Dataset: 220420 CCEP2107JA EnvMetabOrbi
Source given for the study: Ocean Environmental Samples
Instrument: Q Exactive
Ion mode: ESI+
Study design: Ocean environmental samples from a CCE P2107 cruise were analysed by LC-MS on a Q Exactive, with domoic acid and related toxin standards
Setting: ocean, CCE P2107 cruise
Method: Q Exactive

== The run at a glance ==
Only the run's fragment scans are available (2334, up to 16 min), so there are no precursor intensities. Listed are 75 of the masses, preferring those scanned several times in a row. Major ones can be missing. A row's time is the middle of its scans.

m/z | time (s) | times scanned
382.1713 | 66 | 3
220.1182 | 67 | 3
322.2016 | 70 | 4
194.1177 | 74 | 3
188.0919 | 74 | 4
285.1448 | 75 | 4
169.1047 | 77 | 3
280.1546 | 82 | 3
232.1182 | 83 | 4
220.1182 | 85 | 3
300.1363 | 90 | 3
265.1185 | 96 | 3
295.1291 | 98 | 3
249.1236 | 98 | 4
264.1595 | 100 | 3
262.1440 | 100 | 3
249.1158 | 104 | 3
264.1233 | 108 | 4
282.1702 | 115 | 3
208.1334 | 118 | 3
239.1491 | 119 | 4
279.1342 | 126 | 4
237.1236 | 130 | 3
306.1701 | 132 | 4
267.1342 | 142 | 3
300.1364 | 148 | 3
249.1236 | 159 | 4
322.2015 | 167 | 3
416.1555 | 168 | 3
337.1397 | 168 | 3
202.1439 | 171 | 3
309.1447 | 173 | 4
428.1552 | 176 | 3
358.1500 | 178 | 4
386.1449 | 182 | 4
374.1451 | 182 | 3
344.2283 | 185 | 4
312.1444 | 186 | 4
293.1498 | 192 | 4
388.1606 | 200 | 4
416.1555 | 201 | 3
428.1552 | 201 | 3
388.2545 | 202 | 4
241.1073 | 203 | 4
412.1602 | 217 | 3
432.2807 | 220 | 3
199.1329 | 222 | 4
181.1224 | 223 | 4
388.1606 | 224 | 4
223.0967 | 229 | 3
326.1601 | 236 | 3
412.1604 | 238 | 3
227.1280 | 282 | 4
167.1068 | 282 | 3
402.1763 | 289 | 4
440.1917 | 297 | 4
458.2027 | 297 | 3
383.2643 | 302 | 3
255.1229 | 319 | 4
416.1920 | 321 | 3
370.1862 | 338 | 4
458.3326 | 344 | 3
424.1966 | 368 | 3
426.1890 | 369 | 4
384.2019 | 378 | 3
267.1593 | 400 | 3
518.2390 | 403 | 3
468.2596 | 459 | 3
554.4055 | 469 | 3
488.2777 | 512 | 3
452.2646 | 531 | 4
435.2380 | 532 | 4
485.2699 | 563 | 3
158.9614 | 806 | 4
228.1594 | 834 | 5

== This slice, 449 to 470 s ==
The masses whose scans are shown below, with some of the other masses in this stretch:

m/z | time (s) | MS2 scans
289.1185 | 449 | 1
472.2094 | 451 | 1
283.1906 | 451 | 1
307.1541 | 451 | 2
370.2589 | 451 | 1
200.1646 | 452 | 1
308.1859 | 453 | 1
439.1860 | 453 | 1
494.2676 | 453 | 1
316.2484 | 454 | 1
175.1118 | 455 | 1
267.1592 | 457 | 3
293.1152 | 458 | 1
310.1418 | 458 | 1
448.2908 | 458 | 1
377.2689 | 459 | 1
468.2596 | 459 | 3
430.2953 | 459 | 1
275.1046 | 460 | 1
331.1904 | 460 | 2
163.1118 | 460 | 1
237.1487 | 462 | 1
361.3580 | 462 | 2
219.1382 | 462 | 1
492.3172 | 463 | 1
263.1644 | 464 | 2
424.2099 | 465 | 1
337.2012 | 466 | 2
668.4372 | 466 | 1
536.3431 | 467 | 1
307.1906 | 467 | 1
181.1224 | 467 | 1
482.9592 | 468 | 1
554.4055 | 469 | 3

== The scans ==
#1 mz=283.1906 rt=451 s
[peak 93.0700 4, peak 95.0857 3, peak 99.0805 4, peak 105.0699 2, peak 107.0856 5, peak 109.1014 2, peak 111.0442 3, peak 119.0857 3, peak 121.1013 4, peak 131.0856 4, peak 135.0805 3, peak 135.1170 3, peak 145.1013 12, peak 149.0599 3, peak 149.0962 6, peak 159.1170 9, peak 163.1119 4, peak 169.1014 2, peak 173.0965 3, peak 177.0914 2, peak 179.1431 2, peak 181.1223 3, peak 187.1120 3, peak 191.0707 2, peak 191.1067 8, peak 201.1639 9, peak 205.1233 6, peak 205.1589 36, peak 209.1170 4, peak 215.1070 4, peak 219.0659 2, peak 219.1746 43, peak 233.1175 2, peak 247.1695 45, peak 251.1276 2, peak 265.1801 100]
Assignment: Likely formula C16H26O4 ([M+H]+, ion C16H27O4+).
Peak assignments: m/z 107.0856 C8H11+ | m/z 163.1119 C11H15O+ | m/z 201.1639 C15H21+ | m/z 205.1233 C13H17O2+ | m/z 205.1589 C14H21O+ | m/z 219.1746 C15H23O+ | m/z 247.1695 C16H23O2+ | m/z 265.1801 C16H25O3+

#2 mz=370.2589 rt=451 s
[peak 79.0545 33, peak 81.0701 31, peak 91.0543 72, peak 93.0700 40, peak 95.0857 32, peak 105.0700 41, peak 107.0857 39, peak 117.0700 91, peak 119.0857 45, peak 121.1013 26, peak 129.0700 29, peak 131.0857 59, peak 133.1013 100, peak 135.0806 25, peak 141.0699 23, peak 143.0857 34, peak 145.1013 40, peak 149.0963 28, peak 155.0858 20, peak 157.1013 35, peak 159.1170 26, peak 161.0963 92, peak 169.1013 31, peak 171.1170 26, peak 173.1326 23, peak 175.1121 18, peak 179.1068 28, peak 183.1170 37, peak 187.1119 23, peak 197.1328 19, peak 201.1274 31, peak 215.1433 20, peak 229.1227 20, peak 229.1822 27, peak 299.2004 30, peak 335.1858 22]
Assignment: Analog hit: 7-hydroxy-1,4a-dimethyl-9-oxo-7-propan-2-yl-2,3,4,4b,5,6,10,10a-octahydrophenanthrene-1-carboxylic acid | CC(C)C1(O)C=C2C(=O)CC3C(C)(C(=O)O)CCCC3(C)C2CC1 | [M+NH4]+ | delta +18.0106 | +H2O. 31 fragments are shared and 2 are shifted. That gives C20H36NO5+. The link is tentative.
Peak assignments: m/z 79.0545 C6H7+ | m/z 81.0701 C6H9+ | m/z 91.0543 C7H7+ | m/z 93.0700 C7H9+ | m/z 95.0857 C7H11+ | m/z 105.0700 C8H9+ | m/z 107.0857 C8H11+ | m/z 117.0700 C9H9+ | m/z 119.0857 C9H11+ | m/z 129.0700 C10H9+ | m/z 135.0806 C9H11O+ | m/z 143.0857 C11H11+ | m/z 155.0858 C12H11+ | m/z 157.1013 C12H13+ | m/z 159.1170 C12H15+ | m/z 161.0963 C11H13O+ | m/z 169.1013 C13H13+ | m/z 171.1170 C13H15+ | m/z 173.1326 C13H17+ | m/z 175.1121 C12H15O+ | m/z 183.1170 C14H15+ | m/z 187.1119 C13H15O+ | m/z 197.1328 C15H17+ | m/z 201.1274 C14H17O+

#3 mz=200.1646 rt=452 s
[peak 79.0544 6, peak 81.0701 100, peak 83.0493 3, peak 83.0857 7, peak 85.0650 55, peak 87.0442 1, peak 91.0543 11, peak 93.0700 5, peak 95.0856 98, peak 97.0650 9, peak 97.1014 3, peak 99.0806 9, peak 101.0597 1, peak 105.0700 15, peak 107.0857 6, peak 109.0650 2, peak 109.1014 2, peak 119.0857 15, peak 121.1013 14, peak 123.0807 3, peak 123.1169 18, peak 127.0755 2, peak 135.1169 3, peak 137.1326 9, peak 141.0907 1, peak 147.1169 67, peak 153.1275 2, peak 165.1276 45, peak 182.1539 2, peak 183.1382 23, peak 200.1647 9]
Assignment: Ion formula C11H22NO2+; adduct and structure open.
Peak assignments: m/z 79.0544 C6H7+ | m/z 81.0701 C6H9+ | m/z 83.0857 C6H11+ | m/z 85.0650 C5H9O+ | m/z 91.0543 C7H7+ | m/z 93.0700 C7H9+ | m/z 95.0856 C7H11+ | m/z 97.0650 C6H9O+ | m/z 99.0806 C6H11O+ | m/z 105.0700 C8H9+ | m/z 107.0857 C8H11+ | m/z 119.0857 C9H11+ | m/z 123.1169 C9H15+ | m/z 137.1326 C10H17+ | m/z 147.1169 C11H15+ | m/z 165.1276 C11H17O+ | m/z 183.1382 C11H19O2+ | m/z 200.1647 C11H22NO2+ precursor

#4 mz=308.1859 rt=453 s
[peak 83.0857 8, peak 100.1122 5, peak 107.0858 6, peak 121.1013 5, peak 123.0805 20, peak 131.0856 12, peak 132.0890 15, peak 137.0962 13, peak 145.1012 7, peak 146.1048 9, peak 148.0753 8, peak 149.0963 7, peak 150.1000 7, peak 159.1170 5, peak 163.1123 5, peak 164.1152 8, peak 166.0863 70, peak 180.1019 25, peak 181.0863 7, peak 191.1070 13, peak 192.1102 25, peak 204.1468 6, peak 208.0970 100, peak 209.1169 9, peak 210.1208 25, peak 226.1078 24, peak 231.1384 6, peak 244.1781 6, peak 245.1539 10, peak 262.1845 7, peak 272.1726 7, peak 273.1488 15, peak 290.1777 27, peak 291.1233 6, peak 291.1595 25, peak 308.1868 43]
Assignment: Ion formula C17H26NO4+; adduct and structure open.
Peak assignments: m/z 83.0857 C6H11+ | m/z 100.1122 C6H14N+ | m/z 107.0858 C8H11+ | m/z 123.0805 C8H11O+ | m/z 137.0962 C9H13O+ | m/z 148.0753 C9H10NO+ | m/z 159.1170 C12H15+ | m/z 163.1123 C11H15O+ | m/z 166.0863 C9H12NO2+ | m/z 180.1019 C10H14NO2+ | m/z 181.0863 C10H13O3+ | m/z 191.1070 C12H15O2+ | m/z 208.0970 C11H14NO3+ | m/z 209.1169 C12H17O3+ | m/z 226.1078 C11H16NO4+ | m/z 231.1384 C15H19O2+ | m/z 245.1539 C16H21O2+ | m/z 273.1488 C17H21O3+ | m/z 291.1595 C17H23O4+ | m/z 308.1868 C17H26NO4+ precursor

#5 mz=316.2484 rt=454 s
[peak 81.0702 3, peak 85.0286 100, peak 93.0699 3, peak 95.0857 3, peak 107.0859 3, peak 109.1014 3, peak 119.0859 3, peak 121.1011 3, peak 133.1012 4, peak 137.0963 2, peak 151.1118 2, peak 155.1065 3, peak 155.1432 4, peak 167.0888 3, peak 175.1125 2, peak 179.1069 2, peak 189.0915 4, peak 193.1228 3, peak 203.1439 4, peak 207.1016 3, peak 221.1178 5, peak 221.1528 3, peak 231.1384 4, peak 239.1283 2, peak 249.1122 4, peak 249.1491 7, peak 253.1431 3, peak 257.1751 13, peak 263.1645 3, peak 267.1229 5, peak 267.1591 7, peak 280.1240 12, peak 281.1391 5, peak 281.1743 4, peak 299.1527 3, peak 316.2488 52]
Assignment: Ion formula C17H34NO4+; adduct and structure open.
Peak assignments: m/z 85.0286 C4H5O2+ | m/z 155.1432 C10H19O+ | m/z 257.1751 C14H25O4+ | m/z 316.2488 C17H34NO4+ precursor

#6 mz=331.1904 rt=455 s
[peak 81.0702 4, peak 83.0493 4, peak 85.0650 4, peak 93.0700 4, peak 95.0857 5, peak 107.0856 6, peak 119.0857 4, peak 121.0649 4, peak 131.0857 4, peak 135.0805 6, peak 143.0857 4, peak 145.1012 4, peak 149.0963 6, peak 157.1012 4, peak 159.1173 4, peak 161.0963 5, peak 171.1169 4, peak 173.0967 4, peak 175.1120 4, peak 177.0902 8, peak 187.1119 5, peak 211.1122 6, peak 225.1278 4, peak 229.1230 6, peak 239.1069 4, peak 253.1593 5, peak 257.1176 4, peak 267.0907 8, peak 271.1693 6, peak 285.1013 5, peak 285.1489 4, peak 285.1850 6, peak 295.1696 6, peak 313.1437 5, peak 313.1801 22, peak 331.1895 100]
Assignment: Ion formula C20H27O4+; adduct and structure open.
Peak assignments: m/z 81.0702 C6H9+ | m/z 83.0493 C5H7O+ | m/z 85.0650 C5H9O+ | m/z 93.0700 C7H9+ | m/z 95.0857 C7H11+ | m/z 107.0856 C8H11+ | m/z 119.0857 C9H11+ | m/z 121.0649 C8H9O+ | m/z 135.0805 C9H11O+ | m/z 143.0857 C11H11+ | m/z 157.1012 C12H13+ | m/z 159.1173 C12H15+ | m/z 161.0963 C11H13O+ | m/z 171.1169 C13H15+ | m/z 173.0967 C12H13O+ | m/z 175.1120 C12H15O+ | m/z 177.0902 C11H13O2+ | m/z 187.1119 C13H15O+ | m/z 211.1122 C15H15O+ | m/z 225.1278 C16H17O+ | m/z 229.1230 C15H17O2+ | m/z 253.1593 C18H21O+ | m/z 257.1176 C16H17O3+ | m/z 271.1693 C18H23O2+ | m/z 285.1489 C18H21O3+ | m/z 285.1850 C19H25O2+ | m/z 295.1696 C20H23O2+ | m/z 313.1801 C20H25O3+ | m/z 331.1895 C20H27O4+ precursor

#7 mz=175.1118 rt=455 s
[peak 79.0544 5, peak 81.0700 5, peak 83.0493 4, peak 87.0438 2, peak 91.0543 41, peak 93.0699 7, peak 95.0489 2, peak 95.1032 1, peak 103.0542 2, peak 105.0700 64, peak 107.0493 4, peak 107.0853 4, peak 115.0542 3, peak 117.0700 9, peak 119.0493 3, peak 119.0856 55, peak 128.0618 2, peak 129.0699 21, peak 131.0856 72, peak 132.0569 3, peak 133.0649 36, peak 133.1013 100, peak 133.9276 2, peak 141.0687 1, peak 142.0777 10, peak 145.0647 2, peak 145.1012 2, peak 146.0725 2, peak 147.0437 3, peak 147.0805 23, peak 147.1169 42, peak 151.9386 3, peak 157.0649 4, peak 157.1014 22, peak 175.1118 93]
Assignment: Ion formula C12H15O+; adduct and structure open. May be an in-source fragment.
Peak assignments: m/z 79.0544 C6H7+ | m/z 81.0700 C6H9+ | m/z 83.0493 C5H7O+ | m/z 91.0543 C7H7+ | m/z 93.0699 C7H9+ | m/z 105.0700 C8H9+ | m/z 117.0700 C9H9+ | m/z 119.0856 C9H11+ | m/z 129.0699 C10H9+ | m/z 133.0649 C9H9O+ | m/z 142.0777 C11H10+• | m/z 147.0805 C10H11O+ | m/z 147.1169 C11H15+ | m/z 157.1014 C12H13+ | m/z 175.1118 C12H15O+ precursor

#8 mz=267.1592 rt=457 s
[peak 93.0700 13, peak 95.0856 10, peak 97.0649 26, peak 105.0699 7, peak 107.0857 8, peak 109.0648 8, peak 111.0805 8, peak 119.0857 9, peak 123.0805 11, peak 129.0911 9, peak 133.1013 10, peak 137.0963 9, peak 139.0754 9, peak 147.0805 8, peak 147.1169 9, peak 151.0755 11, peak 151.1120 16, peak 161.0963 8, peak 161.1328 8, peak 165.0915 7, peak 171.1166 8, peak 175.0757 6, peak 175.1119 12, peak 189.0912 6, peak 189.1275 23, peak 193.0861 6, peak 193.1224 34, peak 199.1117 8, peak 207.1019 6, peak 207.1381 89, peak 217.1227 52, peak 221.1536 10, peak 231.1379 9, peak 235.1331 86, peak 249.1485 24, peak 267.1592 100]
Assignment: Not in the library, but it fragments like Methyl jasmonate (CCC=CCC1C(=O)CCC1CC(=O)OC) offset by +42.0106 = +C2H2O. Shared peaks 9, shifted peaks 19. So [M+H]+ of C15H22O4. The formula is firmer than the structure.
Peak assignments: m/z 93.0700 C7H9+ | m/z 95.0856 C7H11+ | m/z 97.0649 C6H9O+ | m/z 105.0699 C8H9+ | m/z 107.0857 C8H11+ | m/z 109.0648 C7H9O+ | m/z 111.0805 C7H11O+ | m/z 119.0857 C9H11+ | m/z 123.0805 C8H11O+ | m/z 137.0963 C9H13O+ | m/z 139.0754 C8H11O2+ | m/z 147.0805 C10H11O+ | m/z 147.1169 C11H15+ | m/z 151.0755 C9H11O2+ | m/z 151.1120 C10H15O+ | m/z 161.0963 C11H13O+ | m/z 161.1328 C12H17+ | m/z 165.0915 C10H13O2+ | m/z 175.1119 C12H15O+ | m/z 189.1275 C13H17O+ | m/z 193.0861 C11H13O3+ | m/z 193.1224 C12H17O2+ | m/z 207.1019 C12H15O3+ | m/z 207.1381 C13H19O2+ | m/z 217.1227 C14H17O2+ | m/z 231.1379 C15H19O2+ | m/z 235.1331 C14H19O3+ | m/z 249.1485 C15H21O3+ | m/z 267.1592 C15H23O4+ precursor

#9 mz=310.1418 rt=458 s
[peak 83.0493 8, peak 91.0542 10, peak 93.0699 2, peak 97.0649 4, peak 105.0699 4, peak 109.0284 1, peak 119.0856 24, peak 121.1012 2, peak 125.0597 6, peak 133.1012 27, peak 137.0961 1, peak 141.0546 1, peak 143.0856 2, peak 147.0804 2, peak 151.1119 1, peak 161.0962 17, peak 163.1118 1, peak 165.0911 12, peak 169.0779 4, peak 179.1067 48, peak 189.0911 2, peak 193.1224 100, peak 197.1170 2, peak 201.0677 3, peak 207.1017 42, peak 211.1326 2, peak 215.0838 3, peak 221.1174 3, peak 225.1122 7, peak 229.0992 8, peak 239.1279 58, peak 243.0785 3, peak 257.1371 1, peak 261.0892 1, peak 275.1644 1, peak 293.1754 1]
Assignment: Ion formula C13H25ClNO5+; adduct and structure open.
Peak assignments: m/z 83.0493 C5H7O+ | m/z 91.0542 C7H7+ | m/z 97.0649 C6H9O+ | m/z 105.0699 C8H9+ | m/z 119.0856 C9H11+ | m/z 125.0597 C7H9O2+ | m/z 161.0962 C11H13O+ | m/z 165.0911 C10H13O2+ | m/z 179.1067 C11H15O2+ | m/z 193.1224 C12H17O2+ | m/z 229.0992 C12H18ClO2+

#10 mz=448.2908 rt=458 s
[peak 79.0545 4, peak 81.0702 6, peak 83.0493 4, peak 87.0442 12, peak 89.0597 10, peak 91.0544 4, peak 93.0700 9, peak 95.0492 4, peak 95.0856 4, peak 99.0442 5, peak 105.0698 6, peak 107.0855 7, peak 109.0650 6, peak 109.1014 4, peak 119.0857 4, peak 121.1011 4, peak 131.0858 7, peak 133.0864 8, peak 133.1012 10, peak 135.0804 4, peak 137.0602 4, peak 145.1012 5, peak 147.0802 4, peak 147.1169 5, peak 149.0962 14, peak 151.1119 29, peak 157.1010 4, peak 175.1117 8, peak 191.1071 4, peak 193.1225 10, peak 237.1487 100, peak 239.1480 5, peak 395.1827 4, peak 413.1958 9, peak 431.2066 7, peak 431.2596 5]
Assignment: Likely formula C22H38O8 ([M+NH4]+, ion C22H42NO8+).
Peak assignments: m/z 79.0545 C6H7+ | m/z 81.0702 C6H9+ | m/z 83.0493 C5H7O+ | m/z 87.0442 C4H7O2+ | m/z 89.0597 C4H9O2+ | m/z 93.0700 C7H9+ | m/z 95.0492 C6H7O+ | m/z 95.0856 C7H11+ | m/z 99.0442 C5H7O2+ | m/z 105.0698 C8H9+ | m/z 107.0855 C8H11+ | m/z 109.0650 C7H9O+ | m/z 119.0857 C9H11+ | m/z 135.0804 C9H11O+ | m/z 147.1169 C11H15+ | m/z 151.1119 C10H15O+ | m/z 157.1010 C12H13+ | m/z 175.1117 C12H15O+ | m/z 193.1225 C12H17O2+ | m/z 237.1487 C14H21O3+
Chance of each structure for C22H38O8 [M+NH4]+: CCC=CCC1C(=O)CCC1CC(=O)OCCOCCOCCOCCOCCO (in silico): 0.13 | not listed: 0.87

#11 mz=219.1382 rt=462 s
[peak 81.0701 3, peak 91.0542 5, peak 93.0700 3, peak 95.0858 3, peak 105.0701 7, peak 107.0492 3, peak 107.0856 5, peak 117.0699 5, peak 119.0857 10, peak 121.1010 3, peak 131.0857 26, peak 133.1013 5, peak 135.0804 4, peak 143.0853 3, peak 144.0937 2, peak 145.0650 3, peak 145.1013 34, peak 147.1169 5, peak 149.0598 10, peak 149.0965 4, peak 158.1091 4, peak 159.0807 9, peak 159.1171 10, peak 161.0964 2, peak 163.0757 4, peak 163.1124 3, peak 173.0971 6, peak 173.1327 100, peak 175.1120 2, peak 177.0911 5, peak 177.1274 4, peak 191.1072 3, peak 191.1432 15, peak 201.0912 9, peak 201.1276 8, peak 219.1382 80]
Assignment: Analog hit: parthenolide | C=C1C(=O)OC2C1CCC(C)=CCCC1(C)OC21 | [M+H-H2O]+ | delta -12.0000 | -C. 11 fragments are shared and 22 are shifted. That gives C14H19O2+. Treat the relationship as a lead only.
Peak assignments: m/z 81.0701 C6H9+ | m/z 91.0542 C7H7+ | m/z 93.0700 C7H9+ | m/z 95.0858 C7H11+ | m/z 105.0701 C8H9+ | m/z 107.0856 C8H11+ | m/z 117.0699 C9H9+ | m/z 119.0857 C9H11+ | m/z 135.0804 C9H11O+ | m/z 143.0853 C11H11+ | m/z 145.0650 C10H9O+ | m/z 147.1169 C11H15+ | m/z 149.0598 C9H9O2+ | m/z 159.0807 C11H11O+ | m/z 159.1171 C12H15+ | m/z 161.0964 C11H13O+ | m/z 163.0757 C10H11O2+ | m/z 163.1124 C11H15O+ | m/z 173.0971 C12H13O+ | m/z 173.1327 C13H17+ | m/z 175.1120 C12H15O+ | m/z 177.0911 C11H13O2+ | m/z 177.1274 C12H17O+ | m/z 191.1072 C12H15O2+ | m/z 191.1432 C13H19O+ | m/z 201.1276 C14H17O+ | m/z 219.1382 C14H19O2+ precursor

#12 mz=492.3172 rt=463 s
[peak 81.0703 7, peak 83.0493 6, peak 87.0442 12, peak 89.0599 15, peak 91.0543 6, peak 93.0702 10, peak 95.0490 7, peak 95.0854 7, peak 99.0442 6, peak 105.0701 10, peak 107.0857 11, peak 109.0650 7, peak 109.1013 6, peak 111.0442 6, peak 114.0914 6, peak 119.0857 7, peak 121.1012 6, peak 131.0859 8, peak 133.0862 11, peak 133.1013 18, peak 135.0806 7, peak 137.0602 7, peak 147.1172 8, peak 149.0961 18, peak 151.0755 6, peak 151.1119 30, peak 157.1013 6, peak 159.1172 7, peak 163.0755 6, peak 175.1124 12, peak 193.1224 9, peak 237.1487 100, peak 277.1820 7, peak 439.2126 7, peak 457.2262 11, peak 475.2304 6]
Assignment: Likely formula C24H42O9 ([M+NH4]+, ion C24H46NO9+).
Peak assignments: m/z 81.0703 C6H9+ | m/z 83.0493 C5H7O+ | m/z 87.0442 C4H7O2+ | m/z 89.0599 C4H9O2+ | m/z 91.0543 C7H7+ | m/z 93.0702 C7H9+ | m/z 95.0490 C6H7O+ | m/z 95.0854 C7H11+ | m/z 99.0442 C5H7O2+ | m/z 105.0701 C8H9+ | m/z 107.0857 C8H11+ | m/z 109.0650 C7H9O+ | m/z 109.1013 C8H13+ | m/z 111.0442 C6H7O2+ | m/z 119.0857 C9H11+ | m/z 135.0806 C9H11O+ | m/z 137.0602 C8H9O2+ | m/z 147.1172 C11H15+ | m/z 151.0755 C9H11O2+ | m/z 151.1119 C10H15O+ | m/z 157.1013 C12H13+ | m/z 159.1172 C12H15+ | m/z 163.0755 C10H11O2+ | m/z 175.1124 C12H15O+ | m/z 193.1224 C12H17O2+ | m/z 237.1487 C14H21O3+
Chance of each structure for C24H42O9 [M+NH4]+: CCC=CCC1C(=O)CCC1CC(=O)OCCOCCOCCOCCOCCOCCO (in silico): 0.16 | not listed: 0.84

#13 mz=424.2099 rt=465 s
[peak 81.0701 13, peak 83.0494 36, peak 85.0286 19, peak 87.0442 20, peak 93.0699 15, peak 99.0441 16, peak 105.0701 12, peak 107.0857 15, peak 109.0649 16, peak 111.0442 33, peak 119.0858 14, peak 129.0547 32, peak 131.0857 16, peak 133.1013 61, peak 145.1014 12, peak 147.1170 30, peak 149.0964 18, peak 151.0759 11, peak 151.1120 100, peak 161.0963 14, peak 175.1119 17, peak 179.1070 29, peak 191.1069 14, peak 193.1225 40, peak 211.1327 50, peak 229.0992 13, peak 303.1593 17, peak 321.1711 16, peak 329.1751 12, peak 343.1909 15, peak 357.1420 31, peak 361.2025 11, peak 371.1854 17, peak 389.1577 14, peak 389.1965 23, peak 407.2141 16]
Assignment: Low-mass fragments fit 151.1120 C10H15O+, 151.0759 C9H11O2+, 147.1170 C11H15+, 129.0547 C6H9O3+, 119.0858 C9H11+, 111.0442 C6H7O2+, 109.0649 C7H9O+, 107.0857 C8H11+, 105.0701 C8H9+, 99.0441 C5H7O2+, 93.0699 C7H9+, 87.0442 C4H7O2+, 85.0286 C4H5O2+, 83.0494 C5H7O+, 81.0701 C6H9+. Candidate ion formulas, none certain: C18H35NO8P+ 0.09. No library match.

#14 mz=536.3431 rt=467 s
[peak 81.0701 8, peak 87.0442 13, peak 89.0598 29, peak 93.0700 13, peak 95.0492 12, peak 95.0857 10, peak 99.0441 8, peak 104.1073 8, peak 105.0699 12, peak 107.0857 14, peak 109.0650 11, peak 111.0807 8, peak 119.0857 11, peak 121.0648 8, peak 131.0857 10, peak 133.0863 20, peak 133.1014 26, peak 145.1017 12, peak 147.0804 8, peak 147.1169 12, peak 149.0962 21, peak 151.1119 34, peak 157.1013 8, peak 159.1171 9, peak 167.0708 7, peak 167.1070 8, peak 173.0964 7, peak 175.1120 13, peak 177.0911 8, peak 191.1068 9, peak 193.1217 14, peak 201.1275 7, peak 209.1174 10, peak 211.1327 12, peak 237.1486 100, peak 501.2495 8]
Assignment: Likely formula C26H46O10 ([M+NH4]+, ion C26H50NO10+).
Peak assignments: m/z 81.0701 C6H9+ | m/z 87.0442 C4H7O2+ | m/z 89.0598 C4H9O2+ | m/z 93.0700 C7H9+ | m/z 95.0492 C6H7O+ | m/z 95.0857 C7H11+ | m/z 99.0441 C5H7O2+ | m/z 105.0699 C8H9+ | m/z 107.0857 C8H11+ | m/z 109.0650 C7H9O+ | m/z 111.0807 C7H11O+ | m/z 119.0857 C9H11+ | m/z 121.0648 C8H9O+ | m/z 147.0804 C10H11O+ | m/z 147.1169 C11H15+ | m/z 151.1119 C10H15O+ | m/z 157.1013 C12H13+ | m/z 159.1171 C12H15+ | m/z 167.0708 C9H11O3+ | m/z 167.1070 C10H15O2+ | m/z 173.0964 C12H13O+ | m/z 175.1120 C12H15O+ | m/z 177.0911 C11H13O2+ | m/z 191.1068 C12H15O2+ | m/z 193.1217 C12H17O2+ | m/z 201.1275 C14H17O+ | m/z 209.1174 C12H17O3+ | m/z 211.1327 C12H19O3+ | m/z 237.1486 C14H21O3+
Chance of each structure for C26H46O10 [M+NH4]+: CCC=CCC1C(=O)CCC1CC(=O)OCCOCCOCCOCCOCCOCCOCCO (in silico): 0.16 | not listed: 0.84

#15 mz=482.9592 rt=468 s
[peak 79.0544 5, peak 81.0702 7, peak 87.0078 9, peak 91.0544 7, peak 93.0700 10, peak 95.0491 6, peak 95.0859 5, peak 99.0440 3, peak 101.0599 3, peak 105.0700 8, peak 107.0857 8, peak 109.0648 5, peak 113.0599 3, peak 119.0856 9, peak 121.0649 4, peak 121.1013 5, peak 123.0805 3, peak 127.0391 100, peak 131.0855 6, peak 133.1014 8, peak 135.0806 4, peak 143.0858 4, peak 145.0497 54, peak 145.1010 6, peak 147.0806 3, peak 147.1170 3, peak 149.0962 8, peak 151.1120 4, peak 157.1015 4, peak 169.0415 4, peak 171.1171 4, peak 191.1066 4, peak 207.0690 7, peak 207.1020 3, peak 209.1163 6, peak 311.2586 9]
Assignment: Low-mass fragments fit 145.0497 C6H9O4+, 127.0391 C6H7O3+, 119.0856 C9H11+, 107.0857 C8H11+, 105.0700 C8H9+, 95.0859 C7H11+, 95.0491 C6H7O+, 93.0700 C7H9+, 91.0544 C7H7+, 87.0078 C3H3O3+, 81.0702 C6H9+, 79.0544 C6H7+. No formula scored well. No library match.

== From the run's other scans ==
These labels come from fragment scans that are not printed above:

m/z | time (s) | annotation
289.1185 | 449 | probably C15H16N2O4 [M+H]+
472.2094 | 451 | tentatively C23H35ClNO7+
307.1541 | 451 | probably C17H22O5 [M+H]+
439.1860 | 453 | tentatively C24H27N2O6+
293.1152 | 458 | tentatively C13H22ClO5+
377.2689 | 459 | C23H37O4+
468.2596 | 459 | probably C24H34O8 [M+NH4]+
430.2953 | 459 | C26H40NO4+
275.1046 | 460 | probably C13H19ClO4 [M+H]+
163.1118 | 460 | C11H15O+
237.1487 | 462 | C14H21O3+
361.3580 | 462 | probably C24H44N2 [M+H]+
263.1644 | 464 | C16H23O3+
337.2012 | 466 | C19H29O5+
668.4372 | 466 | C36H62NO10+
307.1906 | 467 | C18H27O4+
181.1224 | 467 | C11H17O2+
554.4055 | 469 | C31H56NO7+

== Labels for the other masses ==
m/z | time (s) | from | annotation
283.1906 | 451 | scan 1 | probably C16H26O4 [M+H]+
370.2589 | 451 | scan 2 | C20H36NO5+
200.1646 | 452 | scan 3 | C11H22NO2+
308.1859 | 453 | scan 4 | C17H26NO4+
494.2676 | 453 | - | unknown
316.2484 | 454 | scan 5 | C17H34NO4+
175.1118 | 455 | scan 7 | C12H15O+
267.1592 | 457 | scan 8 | probably C15H22O4 [M+H]+
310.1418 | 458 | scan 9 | C13H25ClNO5+
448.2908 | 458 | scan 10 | probably C22H38O8 [M+NH4]+, in a PEG-type series, so probably a contaminant
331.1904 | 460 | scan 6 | C20H27O4+
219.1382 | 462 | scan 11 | C14H19O2+
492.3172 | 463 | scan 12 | probably C24H42O9 [M+NH4]+, in a PEG-type series, so probably a contaminant
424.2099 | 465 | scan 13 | unknown
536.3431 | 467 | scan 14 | probably C26H46O10 [M+NH4]+, in a PEG-type series, so probably a contaminant
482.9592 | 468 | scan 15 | unknown